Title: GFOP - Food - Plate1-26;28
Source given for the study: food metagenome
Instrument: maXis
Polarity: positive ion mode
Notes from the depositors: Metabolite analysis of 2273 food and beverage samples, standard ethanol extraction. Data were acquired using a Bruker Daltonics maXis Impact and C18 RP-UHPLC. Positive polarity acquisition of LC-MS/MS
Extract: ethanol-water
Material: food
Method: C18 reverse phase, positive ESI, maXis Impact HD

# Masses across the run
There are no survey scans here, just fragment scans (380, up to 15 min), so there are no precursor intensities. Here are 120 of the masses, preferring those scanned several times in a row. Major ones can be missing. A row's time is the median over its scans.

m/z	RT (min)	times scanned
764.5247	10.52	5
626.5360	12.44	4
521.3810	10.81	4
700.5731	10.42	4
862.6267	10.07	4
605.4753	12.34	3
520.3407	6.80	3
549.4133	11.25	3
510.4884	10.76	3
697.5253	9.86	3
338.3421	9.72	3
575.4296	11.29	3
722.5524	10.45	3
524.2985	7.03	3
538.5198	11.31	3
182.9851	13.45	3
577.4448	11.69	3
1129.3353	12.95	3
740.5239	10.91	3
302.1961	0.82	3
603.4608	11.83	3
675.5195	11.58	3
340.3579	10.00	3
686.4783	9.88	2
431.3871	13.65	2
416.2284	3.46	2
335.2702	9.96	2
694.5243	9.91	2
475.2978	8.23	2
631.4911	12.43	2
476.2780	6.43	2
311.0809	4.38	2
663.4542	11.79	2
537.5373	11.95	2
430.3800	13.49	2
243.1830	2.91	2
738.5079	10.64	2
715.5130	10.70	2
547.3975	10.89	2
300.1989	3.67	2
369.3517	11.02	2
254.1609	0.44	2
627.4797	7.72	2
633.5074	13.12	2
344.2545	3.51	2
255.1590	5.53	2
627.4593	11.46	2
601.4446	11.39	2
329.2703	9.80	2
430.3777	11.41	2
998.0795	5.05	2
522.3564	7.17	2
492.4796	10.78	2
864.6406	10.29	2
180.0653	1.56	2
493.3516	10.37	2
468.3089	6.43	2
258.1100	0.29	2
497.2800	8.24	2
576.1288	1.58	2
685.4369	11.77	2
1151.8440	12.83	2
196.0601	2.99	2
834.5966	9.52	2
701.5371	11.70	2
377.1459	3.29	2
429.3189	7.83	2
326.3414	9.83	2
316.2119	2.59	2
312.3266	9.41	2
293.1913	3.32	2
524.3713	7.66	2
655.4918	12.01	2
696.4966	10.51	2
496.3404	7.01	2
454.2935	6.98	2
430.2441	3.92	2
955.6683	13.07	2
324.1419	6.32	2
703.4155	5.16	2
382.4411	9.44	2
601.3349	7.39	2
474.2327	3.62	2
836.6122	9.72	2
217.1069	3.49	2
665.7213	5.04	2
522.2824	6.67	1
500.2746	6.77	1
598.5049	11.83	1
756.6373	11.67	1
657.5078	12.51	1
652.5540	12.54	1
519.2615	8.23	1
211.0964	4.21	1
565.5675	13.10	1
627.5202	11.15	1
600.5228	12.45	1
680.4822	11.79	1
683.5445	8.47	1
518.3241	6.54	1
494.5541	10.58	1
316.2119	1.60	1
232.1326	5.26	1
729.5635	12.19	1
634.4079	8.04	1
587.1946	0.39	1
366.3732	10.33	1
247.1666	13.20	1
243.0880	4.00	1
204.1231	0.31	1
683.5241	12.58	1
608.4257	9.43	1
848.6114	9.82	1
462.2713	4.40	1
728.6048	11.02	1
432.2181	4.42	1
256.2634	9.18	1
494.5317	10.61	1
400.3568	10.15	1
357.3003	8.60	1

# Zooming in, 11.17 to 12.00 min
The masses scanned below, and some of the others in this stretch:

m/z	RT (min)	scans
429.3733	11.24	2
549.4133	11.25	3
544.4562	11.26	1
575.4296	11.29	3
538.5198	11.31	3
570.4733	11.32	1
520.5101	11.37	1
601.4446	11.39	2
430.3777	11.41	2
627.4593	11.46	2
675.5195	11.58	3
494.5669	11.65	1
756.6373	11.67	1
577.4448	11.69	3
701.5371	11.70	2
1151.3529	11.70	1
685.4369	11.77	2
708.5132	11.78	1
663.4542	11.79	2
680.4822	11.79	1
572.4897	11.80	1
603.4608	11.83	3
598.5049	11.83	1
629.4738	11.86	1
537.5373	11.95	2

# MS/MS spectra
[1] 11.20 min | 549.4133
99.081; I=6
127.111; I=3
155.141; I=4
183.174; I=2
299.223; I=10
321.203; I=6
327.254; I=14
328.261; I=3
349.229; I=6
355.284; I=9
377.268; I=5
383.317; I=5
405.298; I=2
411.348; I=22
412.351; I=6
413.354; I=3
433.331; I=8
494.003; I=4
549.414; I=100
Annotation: Best ion formula, uncertain: C31H58NaO6+.
Assigned peaks: 99.081 C6H11O+; 183.174 C12H23O+; 299.223 C17H31O4+; 321.203 C17H30NaO4+; 327.254 C19H35O4+; 355.284 C21H39O4+; 377.268 C21H38NaO4+; 383.317 C23H43O4+; 405.298 C23H42NaO4+; 411.348 C25H47O4+; 433.331 C25H46NaO4+; 549.414 precursor

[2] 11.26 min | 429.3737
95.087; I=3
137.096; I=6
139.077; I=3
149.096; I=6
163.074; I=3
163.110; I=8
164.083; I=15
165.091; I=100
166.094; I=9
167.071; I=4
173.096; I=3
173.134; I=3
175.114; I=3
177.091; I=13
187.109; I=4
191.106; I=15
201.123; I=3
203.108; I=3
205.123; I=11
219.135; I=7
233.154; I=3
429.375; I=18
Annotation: C29H49O2+; most likely C29H48O2 as [M+H]+. No structure assigned. (p = 0.73). Class: Prenol lipids.
Assigned peaks: 137.096 C9H13O+; 149.096 C10H13O+; 164.083 C10H12O2+•; 165.091 C10H13O2+; 177.091 C11H13O2+; 191.106 C12H15O2+; 205.123 C13H17O2+; 429.375 precursor

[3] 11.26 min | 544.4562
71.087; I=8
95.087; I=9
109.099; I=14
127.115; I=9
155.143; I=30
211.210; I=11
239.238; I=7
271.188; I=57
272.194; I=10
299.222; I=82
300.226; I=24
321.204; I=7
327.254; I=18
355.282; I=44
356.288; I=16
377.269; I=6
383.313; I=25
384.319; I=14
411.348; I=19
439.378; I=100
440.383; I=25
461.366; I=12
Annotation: Best ion formula, uncertain: C31H62NO6+. Another ion of the same compound would help confirm this.

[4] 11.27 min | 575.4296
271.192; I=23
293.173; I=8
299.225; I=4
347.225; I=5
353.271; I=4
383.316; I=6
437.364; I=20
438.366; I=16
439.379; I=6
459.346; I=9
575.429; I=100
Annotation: The ion is C33H60NaO6+.

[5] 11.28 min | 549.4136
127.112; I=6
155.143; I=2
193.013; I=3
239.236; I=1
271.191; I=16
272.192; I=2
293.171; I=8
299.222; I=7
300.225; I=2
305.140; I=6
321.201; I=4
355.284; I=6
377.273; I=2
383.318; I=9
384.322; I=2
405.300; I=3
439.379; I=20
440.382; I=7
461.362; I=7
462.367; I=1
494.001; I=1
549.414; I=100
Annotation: Best ion formula, uncertain: C31H58NaO6+.
Assigned peaks: 127.112 C8H15O+; 155.143 C10H19O+; 239.236 C16H31O+; 271.191 C15H27O4+; 293.171 C15H26NaO4+; 299.222 C17H31O4+; 405.300 C23H42NaO4+; 439.379 C27H51O4+; 549.414 precursor

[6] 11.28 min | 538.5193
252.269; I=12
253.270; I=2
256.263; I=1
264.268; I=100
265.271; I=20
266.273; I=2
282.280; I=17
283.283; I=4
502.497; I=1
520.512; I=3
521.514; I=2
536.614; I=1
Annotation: Cer 18:1;O2/16:0, C34H67NO3, [M+H]+; ceramide by its class-specific fragments.
Assigned peaks: 252.269 C17H34N+; 264.268 C18H34N+; 282.280 C18H36NO+

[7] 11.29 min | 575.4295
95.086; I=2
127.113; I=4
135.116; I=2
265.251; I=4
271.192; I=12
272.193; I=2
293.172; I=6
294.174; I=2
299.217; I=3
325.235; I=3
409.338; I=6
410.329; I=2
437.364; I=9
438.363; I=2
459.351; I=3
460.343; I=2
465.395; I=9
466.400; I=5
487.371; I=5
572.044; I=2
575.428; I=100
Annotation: The ion is C33H60NaO6+. (p = 0.92). Class: Glycerolipids. This scan alone may not settle the call.
Assigned peaks: 95.086 C7H11+; 127.113 C8H15O+; 135.116 C10H15+; 265.251 C16H34NaO+; 293.172 C15H26NaO4+; 325.235 C17H34NaO4+; 437.364 C27H49O4+; 465.395 C29H53O4+; 575.428 precursor

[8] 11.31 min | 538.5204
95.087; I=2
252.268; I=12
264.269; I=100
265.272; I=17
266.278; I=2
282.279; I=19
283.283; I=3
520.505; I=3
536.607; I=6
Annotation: Fragments are those of a ceramide. Mass fits Cer 18:1;O2/16:0, C34H67NO3, as [M+H]+. Double-bond positions are not determined.
Assigned peaks: 252.268 C17H34N+; 264.269 C18H34N+; 282.279 C18H36NO+

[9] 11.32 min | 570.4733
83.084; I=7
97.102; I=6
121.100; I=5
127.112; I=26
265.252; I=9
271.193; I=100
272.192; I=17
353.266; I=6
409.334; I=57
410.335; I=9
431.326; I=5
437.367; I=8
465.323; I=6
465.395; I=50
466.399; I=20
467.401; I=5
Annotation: The ion is C33H64NO6+. (p = 0.99). Class: Glycerolipids.
Assigned peaks: 97.102 C7H13+; 121.100 C9H13+; 127.112 C8H15O+; 265.252 C18H33O+; 271.193 C18H25NO+•; 409.334 C25H45O4+; 465.395 C29H53O4+

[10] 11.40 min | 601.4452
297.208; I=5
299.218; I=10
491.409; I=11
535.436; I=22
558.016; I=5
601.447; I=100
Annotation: Best ion formula, uncertain: C35H62NaO6+.
Assigned peaks: 299.218 C15H32NaO4+; 601.447 precursor

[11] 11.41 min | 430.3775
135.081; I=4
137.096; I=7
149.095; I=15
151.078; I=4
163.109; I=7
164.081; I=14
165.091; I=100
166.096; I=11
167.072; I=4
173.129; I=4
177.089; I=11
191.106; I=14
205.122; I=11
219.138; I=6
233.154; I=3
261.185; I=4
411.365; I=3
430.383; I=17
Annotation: By mass alone: 164.081 C8H10N3O+, 137.096 C9H13O+.

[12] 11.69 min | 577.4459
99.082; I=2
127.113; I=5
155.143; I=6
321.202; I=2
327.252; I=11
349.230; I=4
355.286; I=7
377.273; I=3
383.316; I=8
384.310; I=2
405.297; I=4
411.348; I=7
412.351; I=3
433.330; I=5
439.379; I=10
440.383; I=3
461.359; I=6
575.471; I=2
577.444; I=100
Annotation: Best ion formula, uncertain: C33H62NaO6+.
Assigned peaks: 155.143 C10H19O+; 321.202 C17H30NaO4+; 355.286 C21H39O4+; 383.316 C23H43O4+; 405.297 C23H42NaO4+; 411.348 C25H47O4+; 433.330 C25H46NaO4+; 439.379 C27H51O4+; 461.359 C27H50NaO4+; 577.444 precursor

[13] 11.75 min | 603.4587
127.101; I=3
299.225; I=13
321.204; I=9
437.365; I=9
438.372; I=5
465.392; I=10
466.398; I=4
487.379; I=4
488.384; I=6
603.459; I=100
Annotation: The ion is C35H64NaO6+. (p = 0.90). Class: Glycerolipids. This scan alone may not settle the call.
Assigned peaks: 321.204 C17H30NaO4+; 437.365 C27H49O4+; 603.459 precursor

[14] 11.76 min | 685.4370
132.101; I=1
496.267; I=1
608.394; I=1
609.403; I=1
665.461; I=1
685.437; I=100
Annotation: Best ion formula, uncertain: C42H63NaO4P+. Another ion of the same compound would help confirm this.

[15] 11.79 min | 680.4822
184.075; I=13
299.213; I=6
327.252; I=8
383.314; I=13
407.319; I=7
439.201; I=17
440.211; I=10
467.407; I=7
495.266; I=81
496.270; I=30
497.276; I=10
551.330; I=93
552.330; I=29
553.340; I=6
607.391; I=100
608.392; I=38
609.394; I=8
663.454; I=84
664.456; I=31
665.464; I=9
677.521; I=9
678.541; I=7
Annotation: Likely Tris(2,4-di-tert-butylphenyl)phosphate, CC(C)(C)c1ccc(OP(=O)(Oc2ccc(C(C)(C)C)cc2C(C)(C)C)Oc2ccc(C(C)(C)C)cc2C(C)(C)C)c(C(C)(C)C)c1 (C42H63O4P, [M+NH4]+). (p = 0.82). Class: Organic phosphoric acids and derivatives.
Candidates for C42H63O4P [M+NH4]+, with the chance of each: Tris(2,4-di-tert-butylphenyl)phosphate, CC(C)(C)c1ccc(OP(=O)(Oc2ccc(C(C)(C)C)cc2C(C)(C)C)Oc2ccc(C(C)(C)C)cc2C(C)(C)C)c(C(C)(C)C)c1 0.82; other 0.18
Assigned peaks: 440.211 C26H33O4P+•; 495.266 C30H40O4P+; 551.330 C34H48O4P+; 607.391 C38H56O4P+; 663.454 C42H64O4P+

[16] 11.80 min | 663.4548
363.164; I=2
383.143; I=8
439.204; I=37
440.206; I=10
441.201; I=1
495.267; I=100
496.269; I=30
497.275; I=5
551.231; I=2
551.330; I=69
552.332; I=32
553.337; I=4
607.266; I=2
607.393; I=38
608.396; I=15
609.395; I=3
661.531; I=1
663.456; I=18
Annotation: Appears at about the same time as scan 15, and the two masses fit one molecule, C42H63O4P, as [M+NH4]+ there and [M+H]+ here. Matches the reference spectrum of Tris(2,4-di-tert-butylphenyl)phosphate. Formula C42H63O4P, ion [M+H]+, structure CC(C)(C)c1ccc(OP(=O)(Oc2ccc(C(C)(C)C)cc2C(C)(C)C)Oc2ccc(C(C)(C)C)cc2C(C)(C)C)c(C(C)(C)C)c1. Class: Organic acids and derivatives > Organic phosphoric acids and derivatives.
Assigned peaks: 439.204 C26H32O4P+; 495.267 C30H40O4P+; 551.330 C34H48O4P+; 607.393 C38H56O4P+; 663.456 precursor

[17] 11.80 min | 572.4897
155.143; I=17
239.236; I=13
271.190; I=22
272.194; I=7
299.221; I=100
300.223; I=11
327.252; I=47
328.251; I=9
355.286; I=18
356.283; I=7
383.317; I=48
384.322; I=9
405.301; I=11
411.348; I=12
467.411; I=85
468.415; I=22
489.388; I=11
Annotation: triacylglycerol; TG 30:0; C33H62O6; [M+NH4]+. Sum composition; the individual chains are not resolved.
Assigned peaks: 155.143 C10H19O+; 271.190 C15H27O4+; 299.221 C17H31O4+; 327.252 C19H35O4+; 383.317 C23H43O4+; 411.348 C25H47O4+; 467.411 C29H55O4+

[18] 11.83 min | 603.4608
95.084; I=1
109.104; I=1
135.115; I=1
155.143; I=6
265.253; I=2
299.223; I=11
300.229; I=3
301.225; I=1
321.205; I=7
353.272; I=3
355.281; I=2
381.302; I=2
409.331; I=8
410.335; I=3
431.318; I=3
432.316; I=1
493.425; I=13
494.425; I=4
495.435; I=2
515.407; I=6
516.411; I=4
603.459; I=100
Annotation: Best ion formula, uncertain: C35H64NaO6+.
Assigned peaks: 155.143 C10H19O+; 265.253 C18H33O+; 299.223 C17H31O4+; 355.281 C19H40NaO4+; 515.407 C31H56NaO4+; 603.459 precursor

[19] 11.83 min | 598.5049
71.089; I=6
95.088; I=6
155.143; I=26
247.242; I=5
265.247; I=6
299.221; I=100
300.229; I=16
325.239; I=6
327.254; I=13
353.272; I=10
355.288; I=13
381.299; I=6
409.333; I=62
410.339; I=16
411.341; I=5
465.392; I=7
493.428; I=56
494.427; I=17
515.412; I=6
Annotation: The ion is C35H68NO6+. (p = 0.96). Class: Glycerolipids. Another ion of the same compound would help confirm this.
Assigned peaks: 155.143 C10H19O+; 247.242 C18H31+; 299.221 C17H31O4+; 325.239 C19H33O4+; 327.254 C19H35O4+; 381.299 C23H41O4+; 409.333 C25H45O4+

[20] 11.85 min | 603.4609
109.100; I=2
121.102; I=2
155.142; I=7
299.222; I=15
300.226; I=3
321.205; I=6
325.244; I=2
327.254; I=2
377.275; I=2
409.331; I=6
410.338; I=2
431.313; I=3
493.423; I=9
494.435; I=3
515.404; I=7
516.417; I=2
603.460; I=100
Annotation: Best ion formula, uncertain: C35H64NaO6+.
Assigned peaks: 121.102 C9H13+; 155.142 C10H19O+; 299.222 C17H31O4+; 327.254 C19H35O4+; 409.331 C25H45O4+; 431.313 C25H44NaO4+; 603.460 precursor

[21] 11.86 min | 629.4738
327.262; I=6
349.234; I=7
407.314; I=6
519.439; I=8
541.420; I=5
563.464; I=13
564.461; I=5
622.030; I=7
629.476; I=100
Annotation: Best ion formula, uncertain: C37H66NaO6+. This scan alone may not settle the call.

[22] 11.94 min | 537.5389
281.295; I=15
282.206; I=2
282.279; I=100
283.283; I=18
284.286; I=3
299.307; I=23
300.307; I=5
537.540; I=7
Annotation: [M+H]+ of C34H68N2O2; probably N-[2-(hexadecanoylamino)ethyl]hexadecanamide, CCCCCCCCCCCCCCCC(=O)NCCNC(=O)CCCCCCCCCCCCCCC or a near isomer. (p = 0.72). Class: Fatty Acyls.
Assigned peaks: 281.295 C18H37N2+; 282.279 C18H36NO+; 299.307 C18H39N2O+; 537.540 precursor

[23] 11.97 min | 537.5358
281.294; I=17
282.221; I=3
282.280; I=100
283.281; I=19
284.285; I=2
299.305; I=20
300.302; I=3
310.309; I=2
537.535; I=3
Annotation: Tentatively N-[2-(hexadecanoylamino)ethyl]hexadecanamide, CCCCCCCCCCCCCCCC(=O)NCCNC(=O)CCCCCCCCCCCCCCC or a related isomer (C34H68N2O2, [M+H]+). (p = 0.68). Class: Fatty Acyls.
Assigned peaks: 281.294 C18H37N2+; 282.280 C18H36NO+; 299.305 C18H39N2O+; 537.535 precursor

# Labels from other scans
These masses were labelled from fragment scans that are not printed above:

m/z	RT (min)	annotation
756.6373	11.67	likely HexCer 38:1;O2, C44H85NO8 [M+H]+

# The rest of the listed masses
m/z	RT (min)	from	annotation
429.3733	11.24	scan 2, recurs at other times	probably C29H48O2 [M+H]+ (perhaps background, or a peak's tail)
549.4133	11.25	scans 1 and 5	tentatively C31H58NaO6+
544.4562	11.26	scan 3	tentatively C31H62NO6+
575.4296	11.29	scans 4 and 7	probably C33H60NaO6+
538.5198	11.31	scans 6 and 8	Cer 18:1;O2/16:0, C34H67NO3 [M+H]+
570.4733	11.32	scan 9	C33H64NO6+
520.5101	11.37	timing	probably [M+H-H2O]+ of the molecule that gives 538.5198 (Cer 18:1;O2/16:0)
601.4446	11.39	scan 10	tentatively C35H62NaO6+
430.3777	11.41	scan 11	unknown
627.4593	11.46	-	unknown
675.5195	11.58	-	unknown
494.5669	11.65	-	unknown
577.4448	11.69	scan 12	tentatively C33H62NaO6+
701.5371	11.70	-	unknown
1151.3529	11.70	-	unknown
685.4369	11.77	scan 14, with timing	probably [M+Na]+ of the molecule that gives 663.4542 (putatively Tris(2,4-di-tert-butylphenyl)phosphate), usually a lab contaminant
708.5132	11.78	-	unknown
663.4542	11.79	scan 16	putatively Tris(2,4-di-tert-butylphenyl)phosphate, C42H63O4P [M+H]+, usually a lab contaminant
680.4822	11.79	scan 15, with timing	probably [M+NH4]+ of the molecule that gives 663.4542 (putatively Tris(2,4-di-tert-butylphenyl)phosphate), usually a lab contaminant
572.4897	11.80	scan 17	TG 30:0, C33H62O6 [M+NH4]+
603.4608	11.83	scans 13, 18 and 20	probably C35H64NaO6+
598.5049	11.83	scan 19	probably C35H68NO6+
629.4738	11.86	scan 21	tentatively C37H66NaO6+
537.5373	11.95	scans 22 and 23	likely N-[2-(hexadecanoylamino)ethyl]hexadecanamide or an isomer, C34H68N2O2 [M+H]+, usually a lab contaminant

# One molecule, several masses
- At 11.31 min, 2 masses probably come from one molecule, Cer 18:1;O2/16:0 (C34H67NO3): 538.5198 [M+H]+ and 520.5101 [M+H-H2O]+.
- At 11.79 min, 3 masses probably come from one molecule, putatively Tris(2,4-di-tert-butylphenyl)phosphate (C42H63O4P), usually a lab contaminant: 663.4542 [M+H]+, 685.4369 [M+Na]+ and 680.4822 [M+NH4]+.